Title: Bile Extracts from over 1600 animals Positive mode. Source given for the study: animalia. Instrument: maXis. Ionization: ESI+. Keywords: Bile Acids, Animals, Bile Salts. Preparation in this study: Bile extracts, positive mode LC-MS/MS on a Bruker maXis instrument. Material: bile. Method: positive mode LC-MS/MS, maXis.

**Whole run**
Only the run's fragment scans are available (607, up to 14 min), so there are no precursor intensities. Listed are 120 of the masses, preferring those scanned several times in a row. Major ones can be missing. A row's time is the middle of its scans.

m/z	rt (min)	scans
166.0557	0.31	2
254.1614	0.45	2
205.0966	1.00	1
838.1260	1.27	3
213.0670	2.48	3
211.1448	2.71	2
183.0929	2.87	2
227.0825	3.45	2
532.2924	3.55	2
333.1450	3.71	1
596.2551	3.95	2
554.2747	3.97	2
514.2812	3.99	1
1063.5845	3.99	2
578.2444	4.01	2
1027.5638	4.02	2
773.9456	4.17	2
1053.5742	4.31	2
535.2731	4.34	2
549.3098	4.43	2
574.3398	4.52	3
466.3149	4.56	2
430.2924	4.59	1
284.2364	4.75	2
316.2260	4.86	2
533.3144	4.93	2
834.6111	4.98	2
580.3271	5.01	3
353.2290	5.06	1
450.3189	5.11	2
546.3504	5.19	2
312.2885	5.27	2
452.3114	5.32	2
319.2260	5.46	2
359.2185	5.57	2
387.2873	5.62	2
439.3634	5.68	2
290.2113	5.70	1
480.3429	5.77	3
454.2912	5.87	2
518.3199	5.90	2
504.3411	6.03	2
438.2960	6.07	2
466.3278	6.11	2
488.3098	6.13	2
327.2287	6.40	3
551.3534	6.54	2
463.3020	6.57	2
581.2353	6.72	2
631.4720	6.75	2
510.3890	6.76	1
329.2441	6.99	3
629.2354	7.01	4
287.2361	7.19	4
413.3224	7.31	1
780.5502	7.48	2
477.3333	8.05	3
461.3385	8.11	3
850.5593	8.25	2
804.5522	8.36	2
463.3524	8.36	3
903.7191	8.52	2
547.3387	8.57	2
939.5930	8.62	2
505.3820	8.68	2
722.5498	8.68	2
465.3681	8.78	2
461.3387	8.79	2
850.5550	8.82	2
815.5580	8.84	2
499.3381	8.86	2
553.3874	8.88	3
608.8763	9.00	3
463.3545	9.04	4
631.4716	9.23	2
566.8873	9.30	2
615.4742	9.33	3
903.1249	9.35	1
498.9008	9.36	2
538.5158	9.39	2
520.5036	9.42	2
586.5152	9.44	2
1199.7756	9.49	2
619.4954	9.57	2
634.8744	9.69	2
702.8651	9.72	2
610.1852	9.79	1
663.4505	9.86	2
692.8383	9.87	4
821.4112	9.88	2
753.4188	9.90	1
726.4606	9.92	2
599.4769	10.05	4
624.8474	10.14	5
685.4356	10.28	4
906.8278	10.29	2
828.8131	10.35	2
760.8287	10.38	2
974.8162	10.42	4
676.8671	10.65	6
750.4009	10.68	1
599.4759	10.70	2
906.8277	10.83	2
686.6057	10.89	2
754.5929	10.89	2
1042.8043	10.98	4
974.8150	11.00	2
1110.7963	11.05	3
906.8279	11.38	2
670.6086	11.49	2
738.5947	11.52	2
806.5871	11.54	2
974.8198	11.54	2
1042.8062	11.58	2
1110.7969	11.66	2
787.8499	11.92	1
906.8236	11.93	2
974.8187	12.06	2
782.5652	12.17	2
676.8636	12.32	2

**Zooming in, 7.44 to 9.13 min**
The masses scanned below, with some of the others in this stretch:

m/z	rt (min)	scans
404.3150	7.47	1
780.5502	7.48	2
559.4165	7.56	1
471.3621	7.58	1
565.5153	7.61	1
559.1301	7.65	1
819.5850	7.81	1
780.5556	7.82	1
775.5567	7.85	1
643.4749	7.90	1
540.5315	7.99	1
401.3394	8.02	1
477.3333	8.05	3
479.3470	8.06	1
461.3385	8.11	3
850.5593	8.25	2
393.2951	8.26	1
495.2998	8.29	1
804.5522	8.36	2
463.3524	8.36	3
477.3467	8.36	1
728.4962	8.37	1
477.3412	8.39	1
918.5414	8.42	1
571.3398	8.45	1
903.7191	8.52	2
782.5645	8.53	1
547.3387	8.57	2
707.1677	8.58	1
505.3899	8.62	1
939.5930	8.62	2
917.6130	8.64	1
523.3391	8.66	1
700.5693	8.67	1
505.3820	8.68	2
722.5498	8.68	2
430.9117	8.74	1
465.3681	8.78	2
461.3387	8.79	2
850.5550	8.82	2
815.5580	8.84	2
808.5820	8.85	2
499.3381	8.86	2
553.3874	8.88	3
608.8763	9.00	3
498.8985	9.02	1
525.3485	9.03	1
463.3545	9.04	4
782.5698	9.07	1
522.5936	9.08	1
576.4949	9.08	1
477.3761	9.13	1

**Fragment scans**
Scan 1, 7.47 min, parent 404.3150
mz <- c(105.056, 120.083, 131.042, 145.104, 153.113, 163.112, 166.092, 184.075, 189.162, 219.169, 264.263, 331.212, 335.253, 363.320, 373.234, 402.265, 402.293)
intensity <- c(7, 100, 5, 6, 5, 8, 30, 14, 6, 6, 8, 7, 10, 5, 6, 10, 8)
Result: Tentative composition C25H42NO3+. Much of the strong signal is not assigned to this ion.

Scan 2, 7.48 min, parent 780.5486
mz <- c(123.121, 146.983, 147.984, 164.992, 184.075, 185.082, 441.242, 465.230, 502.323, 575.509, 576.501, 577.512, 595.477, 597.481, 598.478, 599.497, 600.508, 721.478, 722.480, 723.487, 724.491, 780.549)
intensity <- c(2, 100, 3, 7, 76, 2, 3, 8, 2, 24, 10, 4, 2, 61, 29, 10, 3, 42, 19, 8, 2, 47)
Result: C42H80NNaO8P+; most likely C42H80NO8P as [M+Na]+. No structure assigned. Likely class: Glycerophospholipids.
Peak assignments:
- 146.983 C4H4O4P+
- 164.992 C2H7NaO5P+
- 576.501 C36H66NO4+
- 721.478 C39H71NaO8P+ (C3H9N lost)
- 780.549 C42H80NNaO8P+ precursor

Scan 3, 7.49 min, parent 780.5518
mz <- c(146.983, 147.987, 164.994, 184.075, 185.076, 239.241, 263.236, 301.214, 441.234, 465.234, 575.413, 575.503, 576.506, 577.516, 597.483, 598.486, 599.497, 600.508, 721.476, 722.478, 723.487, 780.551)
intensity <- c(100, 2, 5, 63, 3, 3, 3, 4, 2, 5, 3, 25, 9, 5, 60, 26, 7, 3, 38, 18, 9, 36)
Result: Tentatively the lipid PC 34:2 (C42H80NO8P, [M+Na]+).
Peak assignments:
- 146.983 C4H4O4P+
- 184.075 C12H10NO+
- 721.476 C39H71NaO8P+ (C3H9N lost)
- 780.551 C42H80NNaO8P+ precursor

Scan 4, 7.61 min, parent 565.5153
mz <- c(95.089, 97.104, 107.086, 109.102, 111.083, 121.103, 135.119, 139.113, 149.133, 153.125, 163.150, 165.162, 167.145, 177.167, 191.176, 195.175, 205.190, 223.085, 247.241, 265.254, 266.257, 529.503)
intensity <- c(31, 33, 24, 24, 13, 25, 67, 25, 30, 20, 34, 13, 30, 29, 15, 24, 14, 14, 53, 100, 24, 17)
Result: Ion formula C36H69O4+; adduct and structure open. A better scan would help confirm this.

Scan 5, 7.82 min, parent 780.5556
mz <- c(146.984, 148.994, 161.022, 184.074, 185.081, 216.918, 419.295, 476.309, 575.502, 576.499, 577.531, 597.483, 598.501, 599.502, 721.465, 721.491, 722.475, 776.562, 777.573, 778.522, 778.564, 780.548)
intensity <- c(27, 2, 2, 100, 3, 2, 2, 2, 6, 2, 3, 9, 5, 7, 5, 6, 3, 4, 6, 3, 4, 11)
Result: Tentative composition C42H80NNaO8P+. Likely class: Glycerophospholipids.
Peak assignments:
- 146.984 C4H4O4P+
- 780.548 C42H80NNaO8P+ precursor

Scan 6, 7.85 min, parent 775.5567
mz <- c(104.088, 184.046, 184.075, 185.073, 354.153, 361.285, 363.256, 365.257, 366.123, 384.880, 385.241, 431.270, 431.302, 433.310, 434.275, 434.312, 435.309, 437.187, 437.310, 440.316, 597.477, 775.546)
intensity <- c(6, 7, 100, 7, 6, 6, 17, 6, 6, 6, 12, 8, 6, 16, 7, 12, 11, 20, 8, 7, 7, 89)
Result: Tentative composition C41H80N2O9P+.
Peak assignments:
- 184.075 C12H10NO+
- 431.270 C21H40N2O5P+
- 433.310 C23H46O5P+

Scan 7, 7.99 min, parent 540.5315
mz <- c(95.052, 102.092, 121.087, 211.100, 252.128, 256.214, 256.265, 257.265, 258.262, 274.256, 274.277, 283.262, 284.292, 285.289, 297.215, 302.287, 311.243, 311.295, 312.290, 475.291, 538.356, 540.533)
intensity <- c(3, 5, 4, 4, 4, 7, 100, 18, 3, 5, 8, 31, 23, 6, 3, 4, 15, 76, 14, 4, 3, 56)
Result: Tentative composition C34H70NO3+. A better scan would help confirm this.

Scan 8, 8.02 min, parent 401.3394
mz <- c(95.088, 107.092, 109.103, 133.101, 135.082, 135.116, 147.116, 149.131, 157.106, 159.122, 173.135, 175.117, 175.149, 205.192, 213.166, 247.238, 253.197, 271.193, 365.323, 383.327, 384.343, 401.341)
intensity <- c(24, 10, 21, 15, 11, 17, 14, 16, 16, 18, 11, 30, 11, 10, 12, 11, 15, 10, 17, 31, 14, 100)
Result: Ion formula C27H45O2+; adduct and structure open.

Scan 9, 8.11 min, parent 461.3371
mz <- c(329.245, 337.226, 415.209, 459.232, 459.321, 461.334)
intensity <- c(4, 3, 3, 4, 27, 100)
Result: Formula candidates: C27H45N2O4+ 0.09.

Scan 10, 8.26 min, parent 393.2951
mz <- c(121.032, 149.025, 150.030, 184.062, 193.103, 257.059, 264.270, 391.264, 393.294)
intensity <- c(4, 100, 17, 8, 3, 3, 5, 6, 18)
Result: Tentative composition C22H42NaO4+. A better scan would help confirm this. Much of the strong signal is not assigned to this ion.

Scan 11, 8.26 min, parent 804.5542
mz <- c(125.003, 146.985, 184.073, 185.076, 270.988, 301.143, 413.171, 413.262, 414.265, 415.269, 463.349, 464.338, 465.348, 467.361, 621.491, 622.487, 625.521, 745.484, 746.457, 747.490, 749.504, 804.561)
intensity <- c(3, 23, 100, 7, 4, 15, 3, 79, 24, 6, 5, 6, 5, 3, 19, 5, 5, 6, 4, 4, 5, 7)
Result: Probably PC 38:7, C46H78NO8P, as [M+H]+. A better scan would help confirm this.
Peak assignments:
- 146.985 C4H4O4P+
- 184.073 C5H15NO4P+
- 464.338 C27H46NO5+
- 465.348 C28H50O3P+
- 745.484 C43H70O8P+ (C3H9N lost)
- 804.561 C46H79NO8P+ precursor

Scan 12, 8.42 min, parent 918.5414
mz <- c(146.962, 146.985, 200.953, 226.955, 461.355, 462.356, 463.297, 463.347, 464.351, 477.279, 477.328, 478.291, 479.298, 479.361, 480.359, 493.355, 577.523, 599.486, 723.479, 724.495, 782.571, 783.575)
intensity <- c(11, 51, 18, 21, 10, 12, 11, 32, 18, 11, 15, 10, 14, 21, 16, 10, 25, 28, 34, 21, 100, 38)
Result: Tentative composition C48H82NNaO12P+. This ion alone may not settle the call.
Peak assignments:
- 146.985 C4H4O4P+
- 200.953 C3NNaO8+•
- 226.955 C2H5NaO9P+

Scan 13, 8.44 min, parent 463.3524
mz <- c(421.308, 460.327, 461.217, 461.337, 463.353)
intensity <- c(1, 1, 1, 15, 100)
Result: Tentative composition C30H48NaO2+. This ion alone may not settle the call.

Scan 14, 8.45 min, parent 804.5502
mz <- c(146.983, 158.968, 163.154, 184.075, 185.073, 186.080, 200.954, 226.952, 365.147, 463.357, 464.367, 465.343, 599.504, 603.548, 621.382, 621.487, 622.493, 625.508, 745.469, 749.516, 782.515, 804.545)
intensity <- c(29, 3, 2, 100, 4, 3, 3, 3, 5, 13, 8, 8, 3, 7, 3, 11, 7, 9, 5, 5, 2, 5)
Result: C46H79NO8P+; most likely C46H78NO8P as [M+H]+. No structure assigned. Likely class: Glycerophospholipids.
Peak assignments:
- 749.516 C43H74O8P+ (C3H5N lost)
- 804.545 C46H79NO8P+ precursor

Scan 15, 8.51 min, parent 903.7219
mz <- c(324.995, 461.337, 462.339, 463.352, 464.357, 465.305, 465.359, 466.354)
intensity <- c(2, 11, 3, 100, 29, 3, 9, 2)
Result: Tentative composition C60H96NaO4+.
Peak assignments:
- 461.337 C30H46NaO2+
- 463.352 C30H48NaO2+

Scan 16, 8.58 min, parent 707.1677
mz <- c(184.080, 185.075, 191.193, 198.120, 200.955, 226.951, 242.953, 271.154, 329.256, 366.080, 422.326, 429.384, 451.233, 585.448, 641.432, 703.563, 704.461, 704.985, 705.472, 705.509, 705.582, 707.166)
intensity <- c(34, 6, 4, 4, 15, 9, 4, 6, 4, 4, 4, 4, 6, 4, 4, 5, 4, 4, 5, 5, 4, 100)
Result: Reads as siloxane background ion. A better scan would help confirm this.

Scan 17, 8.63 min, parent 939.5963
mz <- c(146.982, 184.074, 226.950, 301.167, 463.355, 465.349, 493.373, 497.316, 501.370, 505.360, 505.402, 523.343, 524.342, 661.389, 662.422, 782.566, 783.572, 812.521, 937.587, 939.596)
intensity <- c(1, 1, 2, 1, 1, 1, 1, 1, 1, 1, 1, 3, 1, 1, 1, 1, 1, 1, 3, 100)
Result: Tentatively the lipid PI 42:6 (C51H87O13P, [M+H]+). A better scan would help confirm this.
Peak assignments:
- 301.167 C15H25O6+
- 493.373 C26H53O8+
- 524.342 C33H49O3P+•
- 939.596 C51H88O13P+ precursor

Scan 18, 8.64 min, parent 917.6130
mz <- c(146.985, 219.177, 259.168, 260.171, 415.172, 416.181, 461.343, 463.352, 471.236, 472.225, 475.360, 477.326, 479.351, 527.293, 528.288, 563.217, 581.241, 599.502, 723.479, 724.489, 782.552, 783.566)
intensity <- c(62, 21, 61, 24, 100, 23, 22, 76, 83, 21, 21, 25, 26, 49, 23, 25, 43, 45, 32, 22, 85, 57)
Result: Tentatively CC(C)(C)c1cc(CCC(=O)OCC(CO)(COC(=O)CCc2cc(C(C)(C)C)c(O)c(C(C)(C)C)c2)COC(=O)CCc2cc(C(C)(C)C)c(O)c(C(C)(C)C)c2)cc(C(C)(C)C)c1O (C56H84O10, [M+H]+). A better scan would help confirm this.
Peak assignments:
- 259.168 C17H23O2+
- 415.172 C23H27O7+
- 416.181 C23H28O7+•
- 461.343 C32H45O2+
- 471.236 C27H35O7+
- 472.225 C30H32O5+•
- 479.351 C32H47O3+
- 528.288 C34H40O5+•
- 581.241 C32H37O10+
- 599.502 C39H67O4+
- 723.479 C44H67O8+
- 724.489 C44H68O8+•
- 782.552 C51H74O6+•
- 783.566 C55H75O3+
Structure candidates for C56H84O10 [M+H]+, most likely first:
- CC(C)(C)c1cc(CCC(=O)OCC(CO)(COC(=O)CCc2cc(C(C)(C)C)c(O)c(C(C)(C)C)c2)COC(=O)CCc2cc(C(C)(C)C)c(O)c(C(C)(C)C)c2)cc(C(C)(C)C)c1O (68%)
- something else (32%)

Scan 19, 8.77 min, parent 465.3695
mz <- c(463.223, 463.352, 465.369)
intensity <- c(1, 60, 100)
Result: Formula candidates: C27H49N2O4+ 0.11.

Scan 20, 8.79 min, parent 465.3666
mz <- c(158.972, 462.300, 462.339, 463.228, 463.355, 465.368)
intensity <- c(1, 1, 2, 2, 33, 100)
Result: Formula candidates: C27H49N2O4+ 0.43.

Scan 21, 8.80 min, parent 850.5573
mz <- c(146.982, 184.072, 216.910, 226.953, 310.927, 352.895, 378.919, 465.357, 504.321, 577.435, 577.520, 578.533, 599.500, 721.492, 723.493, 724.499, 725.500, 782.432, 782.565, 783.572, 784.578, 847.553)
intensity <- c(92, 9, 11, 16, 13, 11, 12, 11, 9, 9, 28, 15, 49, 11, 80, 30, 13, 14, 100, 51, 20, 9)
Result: Tentative composition C45H82NNaO10P+. This ion alone may not settle the call.
Peak assignments:
- 146.982 C2H5NaO4P+
- 578.533 C40H68NO+
- 783.572 C44H82NO8P+•

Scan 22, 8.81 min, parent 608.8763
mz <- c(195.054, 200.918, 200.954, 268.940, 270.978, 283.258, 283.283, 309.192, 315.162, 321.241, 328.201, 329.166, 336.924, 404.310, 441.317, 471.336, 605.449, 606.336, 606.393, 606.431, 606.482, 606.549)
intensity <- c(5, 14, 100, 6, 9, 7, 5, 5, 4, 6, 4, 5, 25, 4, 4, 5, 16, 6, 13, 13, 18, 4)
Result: Reads as inorganic or metal-containing ion. A better scan would help confirm this.

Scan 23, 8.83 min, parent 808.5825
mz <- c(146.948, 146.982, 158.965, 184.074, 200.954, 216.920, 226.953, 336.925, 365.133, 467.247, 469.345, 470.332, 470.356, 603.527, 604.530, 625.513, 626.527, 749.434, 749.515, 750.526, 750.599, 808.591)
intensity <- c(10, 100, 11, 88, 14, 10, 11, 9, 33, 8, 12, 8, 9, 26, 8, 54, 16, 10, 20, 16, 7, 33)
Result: Tentative composition C46H83NO8P+.
Peak assignments:
- 146.948 C3O5P+
- 184.074 C5H15NO4P+
- 469.345 C27H50O4P+
- 749.515 C43H74O8P+ (C3H9N lost)
- 808.591 C46H83NO8P+ precursor

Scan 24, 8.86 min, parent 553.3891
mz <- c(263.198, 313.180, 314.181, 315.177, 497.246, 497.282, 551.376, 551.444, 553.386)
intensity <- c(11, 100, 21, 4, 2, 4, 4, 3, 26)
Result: Tentative composition C30H58NaO5S+.
Peak assignments:
- 263.198 C15H28NaO2+
- 313.180 C15H30NaO3S+
- 553.386 C30H58NaO5S+ precursor
Structure candidates for C30H58O5S [M+Na]+, most likely first:
- Didodecyl 3,3'-sulphinylbispropionate, CCCCCCCCCCCCOC(=O)CC[S+]([O-])CCC(=O)OCCCCCCCCCCCC (37%)
- something else (63%)

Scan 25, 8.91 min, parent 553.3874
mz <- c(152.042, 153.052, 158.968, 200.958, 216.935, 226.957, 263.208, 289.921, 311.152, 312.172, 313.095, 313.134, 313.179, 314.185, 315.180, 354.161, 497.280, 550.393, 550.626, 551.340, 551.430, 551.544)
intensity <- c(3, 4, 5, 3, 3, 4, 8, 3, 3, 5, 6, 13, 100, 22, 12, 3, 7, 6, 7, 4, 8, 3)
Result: Tentative composition C30H58NaO5S+.
Peak assignments:
- 153.052 C6H10NaO3+
- 313.179 C15H30NaO3S+
Structure candidates for C30H58O5S [M+Na]+, most likely first:
- Didodecyl 3,3'-sulphinylbispropionate, CCCCCCCCCCCCOC(=O)CC[S+]([O-])CCC(=O)OCCCCCCCCCCCC (34%)
- something else (66%)

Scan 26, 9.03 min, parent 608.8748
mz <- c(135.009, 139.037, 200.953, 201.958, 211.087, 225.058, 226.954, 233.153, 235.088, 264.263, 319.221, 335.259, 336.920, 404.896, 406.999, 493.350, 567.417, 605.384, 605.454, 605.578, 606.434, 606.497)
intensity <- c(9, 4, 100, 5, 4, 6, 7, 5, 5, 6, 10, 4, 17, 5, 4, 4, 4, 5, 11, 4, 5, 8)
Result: Reads as inorganic or metal-containing ion. A better scan would help confirm this.

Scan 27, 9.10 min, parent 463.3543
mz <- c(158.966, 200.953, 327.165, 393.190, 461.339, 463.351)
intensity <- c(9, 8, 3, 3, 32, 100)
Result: Formula candidates: C32H47O2+ 0.09.

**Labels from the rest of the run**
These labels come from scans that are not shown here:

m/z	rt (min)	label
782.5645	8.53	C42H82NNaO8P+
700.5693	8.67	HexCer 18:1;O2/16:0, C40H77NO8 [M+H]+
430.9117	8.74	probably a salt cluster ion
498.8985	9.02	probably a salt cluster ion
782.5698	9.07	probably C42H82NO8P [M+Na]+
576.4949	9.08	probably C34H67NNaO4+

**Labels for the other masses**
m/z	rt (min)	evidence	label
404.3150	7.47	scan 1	tentatively C25H42NO3+ (the spectrum may be mixed)
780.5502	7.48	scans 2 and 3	tentatively PC 34:2, C42H80NO8P [M+Na]+
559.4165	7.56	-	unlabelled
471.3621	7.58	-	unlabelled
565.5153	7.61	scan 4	probably C36H69O4+
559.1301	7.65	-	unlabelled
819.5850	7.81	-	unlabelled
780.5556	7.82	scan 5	tentatively C42H80NNaO8P+
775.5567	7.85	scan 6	tentatively C41H80N2O9P+
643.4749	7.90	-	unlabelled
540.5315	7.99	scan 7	tentatively C34H70NO3+
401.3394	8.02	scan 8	probably C27H45O2+
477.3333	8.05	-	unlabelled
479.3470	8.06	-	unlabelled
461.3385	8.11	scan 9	unlabelled
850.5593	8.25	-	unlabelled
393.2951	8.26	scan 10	tentatively C22H42NaO4+ (the spectrum may be mixed)
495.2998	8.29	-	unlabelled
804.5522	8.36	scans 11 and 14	likely PC 38:7, C46H78NO8P [M+H]+
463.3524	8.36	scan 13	tentatively C30H48NaO2+
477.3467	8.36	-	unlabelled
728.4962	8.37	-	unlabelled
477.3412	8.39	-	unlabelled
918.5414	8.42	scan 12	tentatively C48H82NNaO12P+
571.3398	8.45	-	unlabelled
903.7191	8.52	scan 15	tentatively C60H96NaO4+
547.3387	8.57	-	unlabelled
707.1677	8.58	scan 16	probably a siloxane background ion
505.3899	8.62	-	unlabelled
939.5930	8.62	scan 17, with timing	tentatively PI 42:6, C51H87O13P [M+H]+, though it may just be [M+Na]+ of the molecule that gives 917.6130 (C56H84O10), usually a lab contaminant
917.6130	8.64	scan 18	tentatively CC(C)(C)c1cc(CCC(=O)OCC(CO)(COC(=O)CCc2cc(C(C)(C)C)c(O)c(C(C)(C)C)c2)COC(=O)CCc2cc(C(C)(C)C)c(O)c(C(C)(C)C)c2)cc(C(C)(C)C)c1O, C56H84O10 [M+H]+, usually a lab contaminant
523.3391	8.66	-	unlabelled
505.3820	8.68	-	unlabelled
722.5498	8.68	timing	probably [M+Na]+ of the molecule that gives 700.5693 (HexCer 18:1;O2/16:0)
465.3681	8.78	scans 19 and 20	unlabelled
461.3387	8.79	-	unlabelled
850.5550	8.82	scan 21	tentatively C45H82NNaO10P+
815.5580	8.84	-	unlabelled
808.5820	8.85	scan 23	tentatively C46H83NO8P+
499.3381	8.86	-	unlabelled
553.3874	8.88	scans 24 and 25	tentatively C30H58NaO5S+
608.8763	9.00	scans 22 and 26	probably an inorganic or metal-containing ion
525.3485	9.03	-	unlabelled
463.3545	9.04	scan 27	unlabelled
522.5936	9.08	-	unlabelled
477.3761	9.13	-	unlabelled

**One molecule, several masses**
- At 8.67 min, 2 masses probably come from one molecule, HexCer 18:1;O2/16:0 (C40H77NO8): 700.5693 [M+H]+ and 722.5498 [M+Na]+.